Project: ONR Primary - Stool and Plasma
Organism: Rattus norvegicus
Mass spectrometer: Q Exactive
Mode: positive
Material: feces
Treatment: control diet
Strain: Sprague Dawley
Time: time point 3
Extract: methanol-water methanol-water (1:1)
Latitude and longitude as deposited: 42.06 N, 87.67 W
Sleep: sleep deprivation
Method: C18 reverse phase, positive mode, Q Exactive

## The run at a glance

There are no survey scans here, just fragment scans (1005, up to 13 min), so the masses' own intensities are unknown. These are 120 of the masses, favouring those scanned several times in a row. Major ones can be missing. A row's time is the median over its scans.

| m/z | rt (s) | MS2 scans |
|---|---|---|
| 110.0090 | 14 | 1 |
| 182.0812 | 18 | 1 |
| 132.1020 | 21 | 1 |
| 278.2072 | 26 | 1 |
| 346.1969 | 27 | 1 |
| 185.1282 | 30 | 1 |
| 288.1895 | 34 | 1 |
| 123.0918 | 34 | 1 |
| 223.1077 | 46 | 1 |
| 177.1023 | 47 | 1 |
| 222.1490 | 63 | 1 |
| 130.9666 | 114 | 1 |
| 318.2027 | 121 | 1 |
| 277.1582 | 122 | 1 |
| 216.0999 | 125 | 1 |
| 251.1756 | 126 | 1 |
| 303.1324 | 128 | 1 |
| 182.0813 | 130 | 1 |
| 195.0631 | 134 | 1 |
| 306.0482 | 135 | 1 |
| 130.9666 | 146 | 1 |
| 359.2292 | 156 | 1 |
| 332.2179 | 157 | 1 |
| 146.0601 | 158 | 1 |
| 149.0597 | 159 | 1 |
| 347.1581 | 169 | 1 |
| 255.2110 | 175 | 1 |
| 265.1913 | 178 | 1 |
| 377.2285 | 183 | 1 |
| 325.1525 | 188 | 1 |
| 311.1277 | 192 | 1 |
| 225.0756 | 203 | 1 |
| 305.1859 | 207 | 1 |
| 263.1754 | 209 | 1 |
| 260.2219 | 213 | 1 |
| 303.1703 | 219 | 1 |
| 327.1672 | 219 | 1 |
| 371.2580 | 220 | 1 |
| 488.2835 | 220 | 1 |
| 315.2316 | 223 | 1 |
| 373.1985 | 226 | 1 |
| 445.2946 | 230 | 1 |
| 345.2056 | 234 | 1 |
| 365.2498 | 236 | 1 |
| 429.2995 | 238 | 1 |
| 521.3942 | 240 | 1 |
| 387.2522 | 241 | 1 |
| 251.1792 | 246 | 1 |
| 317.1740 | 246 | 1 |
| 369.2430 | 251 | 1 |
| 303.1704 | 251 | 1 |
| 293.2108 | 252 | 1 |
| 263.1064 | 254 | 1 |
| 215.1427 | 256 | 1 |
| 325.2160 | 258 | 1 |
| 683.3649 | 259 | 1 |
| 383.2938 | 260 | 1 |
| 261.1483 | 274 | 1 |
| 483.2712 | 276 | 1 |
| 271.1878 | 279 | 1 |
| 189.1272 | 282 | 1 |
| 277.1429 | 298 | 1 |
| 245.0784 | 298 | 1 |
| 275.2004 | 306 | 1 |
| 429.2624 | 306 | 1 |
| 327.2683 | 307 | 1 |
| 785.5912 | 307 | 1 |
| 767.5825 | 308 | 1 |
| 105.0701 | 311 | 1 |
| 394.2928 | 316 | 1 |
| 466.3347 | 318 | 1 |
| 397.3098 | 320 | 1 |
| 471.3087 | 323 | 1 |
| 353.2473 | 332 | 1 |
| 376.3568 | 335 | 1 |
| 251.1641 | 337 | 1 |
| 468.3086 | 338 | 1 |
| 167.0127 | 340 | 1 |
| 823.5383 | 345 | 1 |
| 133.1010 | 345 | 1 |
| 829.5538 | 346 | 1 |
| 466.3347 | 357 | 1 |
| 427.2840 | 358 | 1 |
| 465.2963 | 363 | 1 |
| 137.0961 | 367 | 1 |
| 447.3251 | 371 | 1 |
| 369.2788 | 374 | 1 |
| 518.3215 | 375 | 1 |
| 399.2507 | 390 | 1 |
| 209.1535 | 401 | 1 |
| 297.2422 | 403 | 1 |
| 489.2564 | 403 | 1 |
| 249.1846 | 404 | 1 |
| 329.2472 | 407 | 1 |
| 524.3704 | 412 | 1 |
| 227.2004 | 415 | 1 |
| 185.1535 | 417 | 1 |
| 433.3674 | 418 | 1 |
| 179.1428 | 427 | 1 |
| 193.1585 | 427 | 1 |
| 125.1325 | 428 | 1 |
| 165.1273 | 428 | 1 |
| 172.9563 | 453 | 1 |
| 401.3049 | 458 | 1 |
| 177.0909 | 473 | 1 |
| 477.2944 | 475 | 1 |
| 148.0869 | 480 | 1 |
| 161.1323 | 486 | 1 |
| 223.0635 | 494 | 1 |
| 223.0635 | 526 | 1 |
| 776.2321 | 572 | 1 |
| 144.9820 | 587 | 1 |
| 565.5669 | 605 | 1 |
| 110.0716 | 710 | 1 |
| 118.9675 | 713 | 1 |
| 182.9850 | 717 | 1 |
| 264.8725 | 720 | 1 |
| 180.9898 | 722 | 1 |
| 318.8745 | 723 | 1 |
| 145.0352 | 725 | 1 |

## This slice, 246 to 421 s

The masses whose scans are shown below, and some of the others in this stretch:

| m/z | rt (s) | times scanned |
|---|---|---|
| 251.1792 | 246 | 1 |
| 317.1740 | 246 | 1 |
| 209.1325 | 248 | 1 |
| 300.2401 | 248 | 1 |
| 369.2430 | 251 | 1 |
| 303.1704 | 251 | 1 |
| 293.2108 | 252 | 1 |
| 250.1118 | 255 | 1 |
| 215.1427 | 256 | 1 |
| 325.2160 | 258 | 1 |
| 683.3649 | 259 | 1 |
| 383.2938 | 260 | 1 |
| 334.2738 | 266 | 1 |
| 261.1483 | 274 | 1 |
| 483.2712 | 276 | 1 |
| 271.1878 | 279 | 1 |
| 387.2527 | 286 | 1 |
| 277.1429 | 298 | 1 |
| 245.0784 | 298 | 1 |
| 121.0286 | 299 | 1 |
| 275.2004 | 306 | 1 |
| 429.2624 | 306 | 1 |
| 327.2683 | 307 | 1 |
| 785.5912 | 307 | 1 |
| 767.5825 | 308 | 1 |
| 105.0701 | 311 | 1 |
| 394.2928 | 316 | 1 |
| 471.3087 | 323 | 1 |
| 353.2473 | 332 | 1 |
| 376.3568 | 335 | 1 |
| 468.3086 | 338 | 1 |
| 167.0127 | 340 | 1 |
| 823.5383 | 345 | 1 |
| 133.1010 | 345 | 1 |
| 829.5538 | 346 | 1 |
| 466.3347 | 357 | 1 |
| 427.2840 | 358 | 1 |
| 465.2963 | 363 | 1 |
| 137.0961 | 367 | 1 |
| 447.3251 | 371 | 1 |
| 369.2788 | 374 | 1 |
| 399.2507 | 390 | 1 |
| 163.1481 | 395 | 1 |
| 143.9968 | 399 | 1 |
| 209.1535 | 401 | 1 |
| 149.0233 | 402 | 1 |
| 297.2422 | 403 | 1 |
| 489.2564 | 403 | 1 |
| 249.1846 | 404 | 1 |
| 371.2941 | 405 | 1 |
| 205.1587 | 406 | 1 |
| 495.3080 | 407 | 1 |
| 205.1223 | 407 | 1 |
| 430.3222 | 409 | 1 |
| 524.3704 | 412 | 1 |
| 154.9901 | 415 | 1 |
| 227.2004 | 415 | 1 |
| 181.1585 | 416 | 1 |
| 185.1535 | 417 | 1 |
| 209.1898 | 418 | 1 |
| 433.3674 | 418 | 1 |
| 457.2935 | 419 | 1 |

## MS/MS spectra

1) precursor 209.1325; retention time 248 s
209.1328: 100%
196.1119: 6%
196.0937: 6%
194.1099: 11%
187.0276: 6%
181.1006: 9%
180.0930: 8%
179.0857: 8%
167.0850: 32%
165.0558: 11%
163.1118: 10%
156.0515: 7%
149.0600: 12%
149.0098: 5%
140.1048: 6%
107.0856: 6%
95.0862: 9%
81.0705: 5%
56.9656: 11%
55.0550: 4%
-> The ion is C16H17+. This scan alone may not settle the call.
Assigned peaks:
- m/z 55.0550 C4H7+ loss of C12H10
- m/z 81.0705 C6H9+ loss of C10H8
- m/z 95.0862 C7H11+ loss of C9H6
- m/z 107.0856 C8H11+ loss of C8H6
- m/z 167.0850 C13H11+ loss of C3H6
- m/z 179.0857 C14H11+ loss of C2H6
- m/z 180.0930 C14H12+•
- m/z 181.1006 C14H13+ loss of C2H4
- m/z 194.1099 C15H14+•
- m/z 209.1328 C16H17+ (precursor)

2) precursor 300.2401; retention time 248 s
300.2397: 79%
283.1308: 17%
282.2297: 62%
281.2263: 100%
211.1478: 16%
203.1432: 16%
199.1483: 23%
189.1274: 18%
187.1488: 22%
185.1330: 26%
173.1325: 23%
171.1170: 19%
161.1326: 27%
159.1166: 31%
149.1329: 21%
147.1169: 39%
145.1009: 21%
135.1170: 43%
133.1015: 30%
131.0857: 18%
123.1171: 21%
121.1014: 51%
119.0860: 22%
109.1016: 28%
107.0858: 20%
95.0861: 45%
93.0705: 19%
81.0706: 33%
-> The ion is C21H31O+. The selected precursor is its M+1 isotope peak.

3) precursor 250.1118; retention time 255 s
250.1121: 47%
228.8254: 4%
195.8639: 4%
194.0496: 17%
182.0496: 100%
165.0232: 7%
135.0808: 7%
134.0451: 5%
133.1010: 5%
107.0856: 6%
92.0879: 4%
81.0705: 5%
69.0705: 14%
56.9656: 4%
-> The ion is C11H16N5S+.
Assigned peaks:
- m/z 69.0705 C5H9+ loss of C6H7N5S
- m/z 81.0705 C6H9+ loss of C5H7N5S
- m/z 107.0856 C8H11+ loss of C3H5N5S
- m/z 165.0232 C6H5N4S+ loss of C5H11N
- m/z 182.0496 C6H8N5S+ loss of C5H8
- m/z 194.0496 C7H8N5S+ loss of C4H8
- m/z 250.1121 C11H16N5S+ (precursor)

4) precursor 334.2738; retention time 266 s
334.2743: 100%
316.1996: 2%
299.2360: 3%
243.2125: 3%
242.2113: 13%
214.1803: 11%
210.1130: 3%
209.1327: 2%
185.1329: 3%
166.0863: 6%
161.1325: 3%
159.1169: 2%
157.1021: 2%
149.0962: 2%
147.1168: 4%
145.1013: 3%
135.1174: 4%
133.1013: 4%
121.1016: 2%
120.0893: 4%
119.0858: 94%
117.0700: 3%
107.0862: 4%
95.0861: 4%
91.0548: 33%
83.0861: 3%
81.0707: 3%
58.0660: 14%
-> The ion is C21H36NO2+.
Assigned peaks:
- m/z 58.0660 C3H8N+
- m/z 91.0548 C7H7+
- m/z 95.0861 C7H11+
- m/z 119.0858 C9H11+
- m/z 135.1174 C10H15+ loss of C11H21NO2
- m/z 147.1168 C11H15+ loss of C10H21NO2
- m/z 166.0863 C9H12NO2+ loss of C12H24
- m/z 214.1803 C12H24NO2+ loss of C9H12
- m/z 242.2113 C14H28NO2+ loss of C7H8
- m/z 334.2743 C21H36NO2+ (precursor)

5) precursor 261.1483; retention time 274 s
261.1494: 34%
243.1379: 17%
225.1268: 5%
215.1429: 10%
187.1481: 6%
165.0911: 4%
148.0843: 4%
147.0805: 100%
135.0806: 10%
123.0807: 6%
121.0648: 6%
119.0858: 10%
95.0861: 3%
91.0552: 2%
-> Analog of 5-Methylmellein (Cc1ccc(O)c2c1CC(C)OC2=O); mass difference +68.0626, +C5H8. Ion C16H21O3+, neutral C16H20O3. The link is tentative.
Assigned peaks:
- m/z 91.0552 C7H7+ loss of C9H14O3
- m/z 119.0858 C9H11+ loss of C7H10O3
- m/z 123.0807 C8H11O+ loss of C8H10O2
- m/z 147.0805 C10H11O+ loss of C6H10O2
- m/z 165.0911 C10H13O2+ loss of C6H8O
- m/z 187.1481 C14H19+ loss of C2H2O3
- m/z 215.1429 C15H19O+ loss of CH2O2
- m/z 243.1379 C16H19O2+ loss of H2O
- m/z 261.1494 C16H21O3+ (precursor)

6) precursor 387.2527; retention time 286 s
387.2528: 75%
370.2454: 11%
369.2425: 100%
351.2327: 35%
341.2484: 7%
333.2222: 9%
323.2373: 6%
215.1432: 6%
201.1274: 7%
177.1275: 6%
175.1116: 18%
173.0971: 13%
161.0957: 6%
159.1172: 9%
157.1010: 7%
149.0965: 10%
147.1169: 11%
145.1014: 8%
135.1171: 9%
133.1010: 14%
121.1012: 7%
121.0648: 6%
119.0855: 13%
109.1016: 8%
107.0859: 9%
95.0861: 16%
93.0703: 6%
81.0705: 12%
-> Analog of 3,8,12,16-tetramethyl-7,18-dioxatricyclo[13.3.0.06,8]octadeca-2,11,15-trien-17-one (CC1=CCCC2(C)OC2CCC(C)=CC2OC(=O)C(C)=C2CC1); mass difference +70.0419, +C4H6O. So [M+H]+ of C24H34O4. Treat the relationship as a lead only.
Assigned peaks:
- m/z 81.0705 C6H9+
- m/z 93.0703 C7H9+
- m/z 95.0861 C7H11+
- m/z 107.0859 C8H11+
- m/z 109.1016 C8H13+
- m/z 119.0855 C9H11+
- m/z 121.1012 C9H13+
- m/z 133.1010 C10H13+
- m/z 135.1171 C10H15+
- m/z 145.1014 C11H13+
- m/z 147.1169 C11H15+
- m/z 149.0965 C10H13O+
- m/z 157.1010 C12H13+
- m/z 159.1172 C12H15+
- m/z 161.0957 C11H13O+
- m/z 173.0971 C12H13O+
- m/z 175.1116 C12H15O+
- m/z 177.1275 C12H17O+
- m/z 201.1274 C14H17O+ loss of C10H18O3
- m/z 215.1432 C15H19O+ loss of C9H16O3
- m/z 323.2373 C23H31O+ loss of CH2O2 + H2O
- m/z 333.2222 C24H29O+ loss of 3 H2O
- m/z 341.2484 C23H33O2+ loss of CH2O2
- m/z 351.2327 C24H31O2+ loss of 2 H2O
- m/z 369.2425 C24H33O3+ loss of H2O
- m/z 387.2528 C24H35O4+ (precursor)

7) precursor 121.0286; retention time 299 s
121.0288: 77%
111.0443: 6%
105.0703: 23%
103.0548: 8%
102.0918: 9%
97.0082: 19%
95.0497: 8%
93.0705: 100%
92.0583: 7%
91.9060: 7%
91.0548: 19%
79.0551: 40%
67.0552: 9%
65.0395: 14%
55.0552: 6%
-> The ion is C7H5O2+.

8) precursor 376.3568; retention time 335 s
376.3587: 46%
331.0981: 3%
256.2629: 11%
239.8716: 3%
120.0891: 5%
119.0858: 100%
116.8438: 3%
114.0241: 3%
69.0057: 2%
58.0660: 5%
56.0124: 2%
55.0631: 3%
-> The ion is C25H46NO+. Class: Benzene and substituted derivatives.
Assigned peaks:
- m/z 58.0660 C3H8N+
- m/z 119.0858 C9H11+
- m/z 376.3587 C25H46NO+ (precursor)
Ranked candidates for C25H46NO [M]+:
- 0.12 CCc1ccc(C[N+](C)(C)CCCCCCCCCCCCCCO)cc1 (in silico)
- 0.88 none of these

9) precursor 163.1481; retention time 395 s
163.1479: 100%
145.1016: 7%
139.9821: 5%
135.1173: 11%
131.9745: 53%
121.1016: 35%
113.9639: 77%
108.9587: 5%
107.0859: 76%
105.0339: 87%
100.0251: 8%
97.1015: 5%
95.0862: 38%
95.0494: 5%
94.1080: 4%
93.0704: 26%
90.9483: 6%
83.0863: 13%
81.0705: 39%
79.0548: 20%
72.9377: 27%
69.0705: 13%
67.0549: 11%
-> Tentative composition C12H19+.
Assigned peaks:
- m/z 67.0549 C5H7+ loss of C7H12
- m/z 69.0705 C5H9+ loss of C7H10
- m/z 79.0548 C6H7+ loss of C6H12
- m/z 81.0705 C6H9+ loss of C6H10
- m/z 83.0863 C6H11+ loss of C6H8
- m/z 93.0704 C7H9+ loss of C5H10
- m/z 95.0862 C7H11+ loss of C5H8
- m/z 97.1015 C7H13+ loss of C5H6
- m/z 107.0859 C8H11+ loss of C4H8
- m/z 121.1016 C9H13+ loss of C3H6
- m/z 135.1173 C10H15+ loss of C2H4
- m/z 163.1479 C12H19+ (precursor)

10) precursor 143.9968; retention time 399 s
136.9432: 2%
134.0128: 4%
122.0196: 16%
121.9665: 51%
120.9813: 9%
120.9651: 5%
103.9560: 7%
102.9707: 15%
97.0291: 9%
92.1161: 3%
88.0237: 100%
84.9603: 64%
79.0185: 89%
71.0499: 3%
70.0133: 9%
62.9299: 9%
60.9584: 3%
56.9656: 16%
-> By mass alone: 97.0291 C5H5O2+, 79.0185 C5H3O+. No formula scored well. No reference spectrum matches.

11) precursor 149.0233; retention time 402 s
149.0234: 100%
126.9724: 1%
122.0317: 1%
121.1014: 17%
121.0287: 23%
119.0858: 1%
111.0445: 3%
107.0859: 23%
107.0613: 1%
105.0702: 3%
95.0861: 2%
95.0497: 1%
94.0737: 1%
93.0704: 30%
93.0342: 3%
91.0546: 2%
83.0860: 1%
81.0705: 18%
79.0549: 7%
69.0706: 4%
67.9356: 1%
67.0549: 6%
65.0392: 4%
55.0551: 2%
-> The ion is C8H5O3+.

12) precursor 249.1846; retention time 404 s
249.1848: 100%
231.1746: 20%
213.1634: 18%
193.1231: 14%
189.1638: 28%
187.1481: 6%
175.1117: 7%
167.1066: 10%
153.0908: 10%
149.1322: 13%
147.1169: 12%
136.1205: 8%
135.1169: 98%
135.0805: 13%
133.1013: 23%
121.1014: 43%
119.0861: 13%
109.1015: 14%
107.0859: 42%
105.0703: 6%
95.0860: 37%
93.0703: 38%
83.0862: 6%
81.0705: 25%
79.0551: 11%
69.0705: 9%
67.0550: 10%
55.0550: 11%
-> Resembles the [M+H-H2O]+ spectrum of FA 18:3;O (m/z 277.2162); the precursor differs by -C2H4. That gives C16H25O2+. Treat the relationship as a lead only.
Assigned peaks:
- m/z 55.0550 C4H7+ loss of C12H18O2
- m/z 67.0550 C5H7+ loss of C11H18O2
- m/z 69.0705 C5H9+ loss of C11H16O2
- m/z 79.0551 C6H7+ loss of C10H18O2
- m/z 81.0705 C6H9+ loss of C10H16O2
- m/z 83.0862 C6H11+ loss of C10H14O2
- m/z 93.0703 C7H9+ loss of C9H16O2
- m/z 95.0860 C7H11+ loss of C9H14O2
- m/z 105.0703 C8H9+ loss of C8H16O2
- m/z 107.0859 C8H11+ loss of C8H14O2
- m/z 109.1015 C8H13+ loss of C8H12O2
- m/z 119.0861 C9H11+ loss of C7H14O2
- m/z 121.1014 C9H13+ loss of C7H12O2
- m/z 133.1013 C10H13+ loss of C6H12O2
- m/z 135.0805 C9H11O+ loss of C7H14O
- m/z 135.1169 C10H15+ loss of C6H10O2
- m/z 147.1169 C11H15+ loss of C5H10O2
- m/z 149.1322 C11H17+ loss of C5H8O2
- m/z 153.0908 C9H13O2+ loss of C7H12
- m/z 167.1066 C10H15O2+ loss of C6H10
- m/z 175.1117 C12H15O+ loss of C4H10O
- m/z 189.1638 C14H21+ loss of C2H4O2
- m/z 193.1231 C12H17O2+ loss of C4H8
- m/z 213.1634 C16H21+ loss of 2 H2O
- m/z 231.1746 C16H23O+ loss of H2O
- m/z 249.1848 C16H25O2+ (precursor)

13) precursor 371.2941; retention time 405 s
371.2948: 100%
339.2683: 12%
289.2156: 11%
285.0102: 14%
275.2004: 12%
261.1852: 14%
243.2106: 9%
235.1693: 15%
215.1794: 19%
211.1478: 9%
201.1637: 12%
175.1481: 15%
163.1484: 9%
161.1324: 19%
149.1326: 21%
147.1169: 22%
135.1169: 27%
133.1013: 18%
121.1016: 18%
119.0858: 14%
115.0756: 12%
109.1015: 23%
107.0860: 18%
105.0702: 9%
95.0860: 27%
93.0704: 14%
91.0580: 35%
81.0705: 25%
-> The ion is C25H39O2+. Class: Steroids and steroid derivatives.
Assigned peaks:
- m/z 81.0705 C6H9+
- m/z 93.0704 C7H9+
- m/z 95.0860 C7H11+
- m/z 105.0702 C8H9+
- m/z 107.0860 C8H11+
- m/z 109.1015 C8H13+
- m/z 115.0756 C6H11O2+
- m/z 119.0858 C9H11+
- m/z 121.1016 C9H13+
- m/z 133.1013 C10H13+
- m/z 135.1169 C10H15+
- m/z 147.1169 C11H15+
- m/z 149.1326 C11H17+
- m/z 161.1324 C12H17+
- m/z 163.1484 C12H19+
- m/z 175.1481 C13H19+ loss of C12H20O2
- m/z 201.1637 C15H21+ loss of C10H18O2
- m/z 211.1478 C16H19+ loss of C9H20O2
- m/z 215.1794 C16H23+ loss of C9H16O2
- m/z 235.1693 C15H23O2+ loss of C10H16
- m/z 243.2106 C18H27+ loss of C7H12O2
- m/z 261.1852 C17H25O2+ loss of C8H14
- m/z 275.2004 C18H27O2+ loss of C7H12
- m/z 339.2683 C24H35O+ loss of CH4O
- m/z 371.2948 C25H39O2+ (precursor)

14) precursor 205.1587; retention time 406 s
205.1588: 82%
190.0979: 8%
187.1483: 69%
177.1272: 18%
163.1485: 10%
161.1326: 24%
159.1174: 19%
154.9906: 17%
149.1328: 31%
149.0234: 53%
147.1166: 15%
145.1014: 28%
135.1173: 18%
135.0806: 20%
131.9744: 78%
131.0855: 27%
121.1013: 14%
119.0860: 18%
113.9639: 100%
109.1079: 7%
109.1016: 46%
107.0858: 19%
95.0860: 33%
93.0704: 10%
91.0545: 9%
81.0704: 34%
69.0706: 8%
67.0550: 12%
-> The ion is C14H21O+.
Assigned peaks:
- m/z 67.0550 C5H7+ loss of C9H14O
- m/z 69.0706 C5H9+ loss of C9H12O
- m/z 81.0704 C6H9+ loss of C8H12O
- m/z 91.0545 C7H7+ loss of C7H14O
- m/z 93.0704 C7H9+ loss of C7H12O
- m/z 95.0860 C7H11+ loss of C7H10O
- m/z 107.0858 C8H11+ loss of C6H10O
- m/z 109.1016 C8H13+ loss of C6H8O
- m/z 119.0860 C9H11+ loss of C5H10O
- m/z 121.1013 C9H13+ loss of C5H8O
- m/z 131.0855 C10H11+ loss of C4H10O
- m/z 135.0806 C9H11O+ loss of C5H10
- m/z 135.1173 C10H15+ loss of C4H6O
- m/z 145.1014 C11H13+ loss of C3H8O
- m/z 147.1166 C11H15+ loss of C3H6O
- m/z 149.1328 C11H17+ loss of C3H4O
- m/z 159.1174 C12H15+ loss of C2H6O
- m/z 161.1326 C12H17+ loss of C2H4O
- m/z 163.1485 C12H19+ loss of C2H2O
- m/z 177.1272 C12H17O+ loss of C2H4
- m/z 187.1483 C14H19+ loss of H2O
- m/z 205.1588 C14H21O+ (precursor)
Ranked candidates for C14H20O [M+H]+:
- 0.12 2-Benzylidene-1-heptanol, CCCCCC(=Cc1ccccc1)CO
- 0.88 none of these

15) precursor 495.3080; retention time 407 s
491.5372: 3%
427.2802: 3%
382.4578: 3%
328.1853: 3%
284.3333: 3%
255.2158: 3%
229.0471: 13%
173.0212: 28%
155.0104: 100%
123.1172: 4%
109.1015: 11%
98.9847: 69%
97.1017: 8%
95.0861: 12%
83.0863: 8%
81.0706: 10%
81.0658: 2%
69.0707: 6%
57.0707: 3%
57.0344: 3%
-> Ion C24H48O8P+, likely [M+H]+ of C24H47O8P; structure open. Class: Glycerophospholipids.
Assigned peaks:
- m/z 69.0707 C5H9+
- m/z 81.0706 C6H9+
- m/z 83.0863 C6H11+
- m/z 95.0861 C7H11+
- m/z 97.1017 C7H13+
- m/z 98.9847 H4O4P+
- m/z 109.1015 C8H13+
- m/z 155.0104 C3H8O5P+
- m/z 173.0212 C3H10O6P+
- m/z 229.0471 C6H14O7P+

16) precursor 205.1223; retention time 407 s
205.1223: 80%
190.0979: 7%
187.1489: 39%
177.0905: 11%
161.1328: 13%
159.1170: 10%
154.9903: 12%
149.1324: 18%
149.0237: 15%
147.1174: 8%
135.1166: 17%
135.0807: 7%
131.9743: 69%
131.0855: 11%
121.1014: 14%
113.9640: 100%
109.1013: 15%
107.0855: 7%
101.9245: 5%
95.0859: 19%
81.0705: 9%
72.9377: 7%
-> Tentative composition C13H17O2+.

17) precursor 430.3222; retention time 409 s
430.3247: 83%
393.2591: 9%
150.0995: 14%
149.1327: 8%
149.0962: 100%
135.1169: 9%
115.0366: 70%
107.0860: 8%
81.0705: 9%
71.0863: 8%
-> Tentative composition C22H46NaO6+. The selected precursor is its M+1 isotope peak.

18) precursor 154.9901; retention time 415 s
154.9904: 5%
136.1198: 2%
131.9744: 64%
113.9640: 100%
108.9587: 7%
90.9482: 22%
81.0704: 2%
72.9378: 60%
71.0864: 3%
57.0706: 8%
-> Likely inorganic or metal-containing ion.

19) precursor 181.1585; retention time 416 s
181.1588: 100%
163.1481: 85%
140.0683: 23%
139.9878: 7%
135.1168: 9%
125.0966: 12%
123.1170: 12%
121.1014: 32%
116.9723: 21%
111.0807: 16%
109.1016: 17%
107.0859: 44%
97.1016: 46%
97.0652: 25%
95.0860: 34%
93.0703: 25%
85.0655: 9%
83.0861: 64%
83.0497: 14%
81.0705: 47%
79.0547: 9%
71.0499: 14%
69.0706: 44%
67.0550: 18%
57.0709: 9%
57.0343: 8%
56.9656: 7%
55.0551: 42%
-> Ion C12H21O+, likely [M+H-H2O]+ of C12H22O2; structure open.
Assigned peaks:
- m/z 55.0551 C4H7+ loss of C8H14O
- m/z 57.0343 C3H5O+ loss of C9H16
- m/z 57.0709 C4H9+ loss of C8H12O
- m/z 67.0550 C5H7+ loss of C7H14O
- m/z 69.0706 C5H9+ loss of C7H12O
- m/z 71.0499 C4H7O+ loss of C8H14
- m/z 79.0547 C6H7+ loss of C6H14O
- m/z 81.0705 C6H9+ loss of C6H12O
- m/z 83.0497 C5H7O+ loss of C7H14
- m/z 83.0861 C6H11+ loss of C6H10O
- m/z 85.0655 C5H9O+ loss of C7H12
- m/z 93.0703 C7H9+ loss of C5H12O
- m/z 95.0860 C7H11+ loss of C5H10O
- m/z 97.0652 C6H9O+ loss of C6H12
- m/z 97.1016 C7H13+ loss of C5H8O
- m/z 107.0859 C8H11+ loss of C4H10O
- m/z 109.1016 C8H13+ loss of C4H8O
- m/z 111.0807 C7H11O+ loss of C5H10
- m/z 121.1014 C9H13+ loss of C3H8O
- m/z 123.1170 C9H15+ loss of C3H6O
- m/z 125.0966 C8H13O+ loss of C4H8
- m/z 135.1168 C10H15+ loss of C2H6O
- m/z 163.1481 C12H19+ loss of H2O
- m/z 181.1588 C12H21O+ (precursor)

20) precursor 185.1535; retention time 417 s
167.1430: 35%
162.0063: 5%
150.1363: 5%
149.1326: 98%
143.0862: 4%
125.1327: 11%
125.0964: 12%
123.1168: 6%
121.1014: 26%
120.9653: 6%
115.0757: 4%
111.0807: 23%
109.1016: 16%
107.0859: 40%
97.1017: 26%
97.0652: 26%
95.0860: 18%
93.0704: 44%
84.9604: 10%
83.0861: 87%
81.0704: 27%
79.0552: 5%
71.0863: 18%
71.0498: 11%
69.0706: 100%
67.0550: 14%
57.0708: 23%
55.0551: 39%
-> [M+H]+ of C11H20O2; probably delta-Undecalactone, CCCCCCC1CCCC(=O)O1 or a near isomer.
Assigned peaks:
- m/z 55.0551 C4H7+ loss of C7H14O2
- m/z 57.0708 C4H9+ loss of C7H12O2
- m/z 67.0550 C5H7+ loss of C6H14O2
- m/z 69.0706 C5H9+ loss of C6H12O2
- m/z 71.0498 C4H7O+ loss of C7H14O
- m/z 71.0863 C5H11+ loss of C6H10O2
- m/z 79.0552 C6H7+
- m/z 81.0704 C6H9+ loss of C5H12O2
- m/z 83.0861 C6H11+ loss of C5H10O2
- m/z 93.0704 C7H9+
- m/z 95.0860 C7H11+ loss of C4H10O2
- m/z 97.0652 C6H9O+ loss of C5H12O
- m/z 97.1017 C7H13+ loss of C4H8O2
- m/z 107.0859 C8H11+
- m/z 109.1016 C8H13+ loss of C3H8O2
- m/z 111.0807 C7H11O+ loss of C4H10O
- m/z 115.0757 C6H11O2+ loss of C5H10
- m/z 121.1014 C9H13+
- m/z 123.1168 C9H15+ loss of C2H6O2
- m/z 125.0964 C8H13O+ loss of C3H8O
- m/z 125.1327 C9H17+ loss of C2H4O2
- m/z 149.1326 C11H17+ loss of 2 H2O
- m/z 167.1430 C11H19O+ loss of H2O
Ranked candidates:
- 0.31 delta-Undecalactone, CCCCCCC1CCCC(=O)O1 as [M+H]+
- 0.06 11-hydroxyundecanoic acid, O=C(O)CCCCCCCCCCO as [M+H-H2O]+
- 0.04 CCCCCCC1(C)CCC(=O)O1 as [M+H]+
- 0.59 none of these

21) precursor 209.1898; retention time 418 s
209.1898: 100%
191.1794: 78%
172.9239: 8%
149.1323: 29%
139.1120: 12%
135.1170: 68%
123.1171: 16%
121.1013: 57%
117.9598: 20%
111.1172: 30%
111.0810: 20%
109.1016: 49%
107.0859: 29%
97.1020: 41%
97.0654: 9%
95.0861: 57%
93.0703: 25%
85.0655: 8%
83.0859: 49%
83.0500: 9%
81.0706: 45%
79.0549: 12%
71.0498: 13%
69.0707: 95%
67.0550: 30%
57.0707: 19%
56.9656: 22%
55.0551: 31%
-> Ion C14H25O+, likely [M+H-H2O]+ of C14H26O2; structure open. Class: Fatty Acyls.
Assigned peaks:
- m/z 55.0551 C4H7+ loss of C10H18O
- m/z 57.0707 C4H9+ loss of C10H16O
- m/z 67.0550 C5H7+ loss of C9H18O
- m/z 69.0707 C5H9+ loss of C9H16O
- m/z 71.0498 C4H7O+ loss of C10H18
- m/z 79.0549 C6H7+ loss of C8H18O
- m/z 81.0706 C6H9+ loss of C8H16O
- m/z 83.0500 C5H7O+ loss of C9H18
- m/z 83.0859 C6H11+ loss of C8H14O
- m/z 85.0655 C5H9O+ loss of C9H16
- m/z 93.0703 C7H9+ loss of C7H16O
- m/z 95.0861 C7H11+ loss of C7H14O
- m/z 97.0654 C6H9O+ loss of C8H16
- m/z 97.1020 C7H13+ loss of C7H12O
- m/z 107.0859 C8H11+ loss of C6H14O
- m/z 109.1016 C8H13+ loss of C6H12O
- m/z 111.0810 C7H11O+ loss of C7H14
- m/z 111.1172 C8H15+ loss of C6H10O
- m/z 121.1013 C9H13+ loss of C5H12O
- m/z 123.1171 C9H15+ loss of C5H10O
- m/z 135.1170 C10H15+ loss of C4H10O
- m/z 139.1120 C9H15O+ loss of C5H10
- m/z 149.1323 C11H17+ loss of C3H8O
- m/z 191.1794 C14H23+ loss of H2O
- m/z 209.1898 C14H25O+ (precursor)

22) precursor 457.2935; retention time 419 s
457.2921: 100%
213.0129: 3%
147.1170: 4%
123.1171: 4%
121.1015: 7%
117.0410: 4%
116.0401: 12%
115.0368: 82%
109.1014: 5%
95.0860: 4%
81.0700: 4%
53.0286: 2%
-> Tentative composition C26H42NaO5+. This scan alone may not settle the call.
Assigned peaks:
- m/z 81.0700 C6H9+
- m/z 95.0860 C7H11+
- m/z 109.1014 C8H13+
- m/z 115.0368 C3H8NaO3+
- m/z 121.1015 C9H13+
- m/z 123.1171 C9H15+
- m/z 147.1170 C11H15+
- m/z 457.2921 C26H42NaO5+ (precursor)

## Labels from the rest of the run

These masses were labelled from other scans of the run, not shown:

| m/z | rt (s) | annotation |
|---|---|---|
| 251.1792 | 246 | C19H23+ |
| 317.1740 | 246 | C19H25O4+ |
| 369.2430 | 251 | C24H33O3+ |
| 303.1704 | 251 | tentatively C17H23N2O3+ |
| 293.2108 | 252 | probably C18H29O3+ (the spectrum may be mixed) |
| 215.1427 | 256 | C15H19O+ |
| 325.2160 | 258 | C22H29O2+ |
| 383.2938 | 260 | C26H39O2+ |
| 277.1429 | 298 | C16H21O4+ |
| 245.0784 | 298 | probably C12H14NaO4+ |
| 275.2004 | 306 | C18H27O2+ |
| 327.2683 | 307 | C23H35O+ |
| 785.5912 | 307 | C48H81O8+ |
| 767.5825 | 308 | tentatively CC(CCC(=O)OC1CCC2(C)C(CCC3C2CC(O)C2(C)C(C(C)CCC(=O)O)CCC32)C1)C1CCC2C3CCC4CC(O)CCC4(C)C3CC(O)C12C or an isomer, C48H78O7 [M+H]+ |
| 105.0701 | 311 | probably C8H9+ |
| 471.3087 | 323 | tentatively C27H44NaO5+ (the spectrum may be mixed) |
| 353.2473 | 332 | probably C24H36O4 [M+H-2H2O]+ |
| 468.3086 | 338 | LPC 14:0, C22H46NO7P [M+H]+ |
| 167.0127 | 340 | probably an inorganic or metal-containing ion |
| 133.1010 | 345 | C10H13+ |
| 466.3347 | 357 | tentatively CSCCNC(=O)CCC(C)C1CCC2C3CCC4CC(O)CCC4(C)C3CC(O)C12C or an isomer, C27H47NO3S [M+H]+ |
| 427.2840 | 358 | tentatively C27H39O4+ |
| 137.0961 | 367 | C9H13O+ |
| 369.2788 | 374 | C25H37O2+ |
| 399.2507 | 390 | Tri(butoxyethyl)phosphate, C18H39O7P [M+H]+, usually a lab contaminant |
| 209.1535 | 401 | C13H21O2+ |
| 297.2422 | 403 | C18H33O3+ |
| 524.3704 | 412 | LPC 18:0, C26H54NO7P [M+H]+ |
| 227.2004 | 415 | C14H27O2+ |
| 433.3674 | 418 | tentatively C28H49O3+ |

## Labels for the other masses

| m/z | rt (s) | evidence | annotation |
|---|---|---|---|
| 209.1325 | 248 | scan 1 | probably C16H17+ |
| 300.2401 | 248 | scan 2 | perhaps an isotope peak of C21H31O+ |
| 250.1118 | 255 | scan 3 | C11H16N5S+ |
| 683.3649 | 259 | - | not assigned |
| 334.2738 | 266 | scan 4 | C21H36NO2+ |
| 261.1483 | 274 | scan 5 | C16H21O3+ |
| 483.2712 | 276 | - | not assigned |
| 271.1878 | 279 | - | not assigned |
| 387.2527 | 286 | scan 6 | probably C24H34O4 [M+H]+ |
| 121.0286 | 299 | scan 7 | probably C7H5O2+ |
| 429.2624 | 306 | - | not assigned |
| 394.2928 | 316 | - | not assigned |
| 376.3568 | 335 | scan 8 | C25H46NO+ |
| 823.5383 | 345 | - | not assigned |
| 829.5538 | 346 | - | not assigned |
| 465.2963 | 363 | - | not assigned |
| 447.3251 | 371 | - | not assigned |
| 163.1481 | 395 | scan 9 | tentatively C12H19+ |
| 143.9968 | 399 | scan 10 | not assigned |
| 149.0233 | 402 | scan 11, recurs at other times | probably C8H5O3+ (perhaps background, or a peak's tail) |
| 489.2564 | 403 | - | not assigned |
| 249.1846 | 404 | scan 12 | C16H25O2+ |
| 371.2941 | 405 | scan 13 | C25H39O2+ |
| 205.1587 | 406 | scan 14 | C14H21O+ |
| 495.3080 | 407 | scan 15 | probably C24H47O8P [M+H]+ |
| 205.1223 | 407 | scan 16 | tentatively C13H17O2+ |
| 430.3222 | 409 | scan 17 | perhaps an isotope peak of C22H46NaO6+ |
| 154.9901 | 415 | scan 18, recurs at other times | probably an inorganic or metal-containing ion (perhaps background, or a peak's tail) |
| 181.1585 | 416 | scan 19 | probably C12H22O2 [M+H-H2O]+ |
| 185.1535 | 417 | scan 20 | likely delta-Undecalactone or an isomer, C11H20O2 [M+H]+ |
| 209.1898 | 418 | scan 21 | probably C14H26O2 [M+H-H2O]+ |
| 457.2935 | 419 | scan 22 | tentatively C26H42NaO5+ |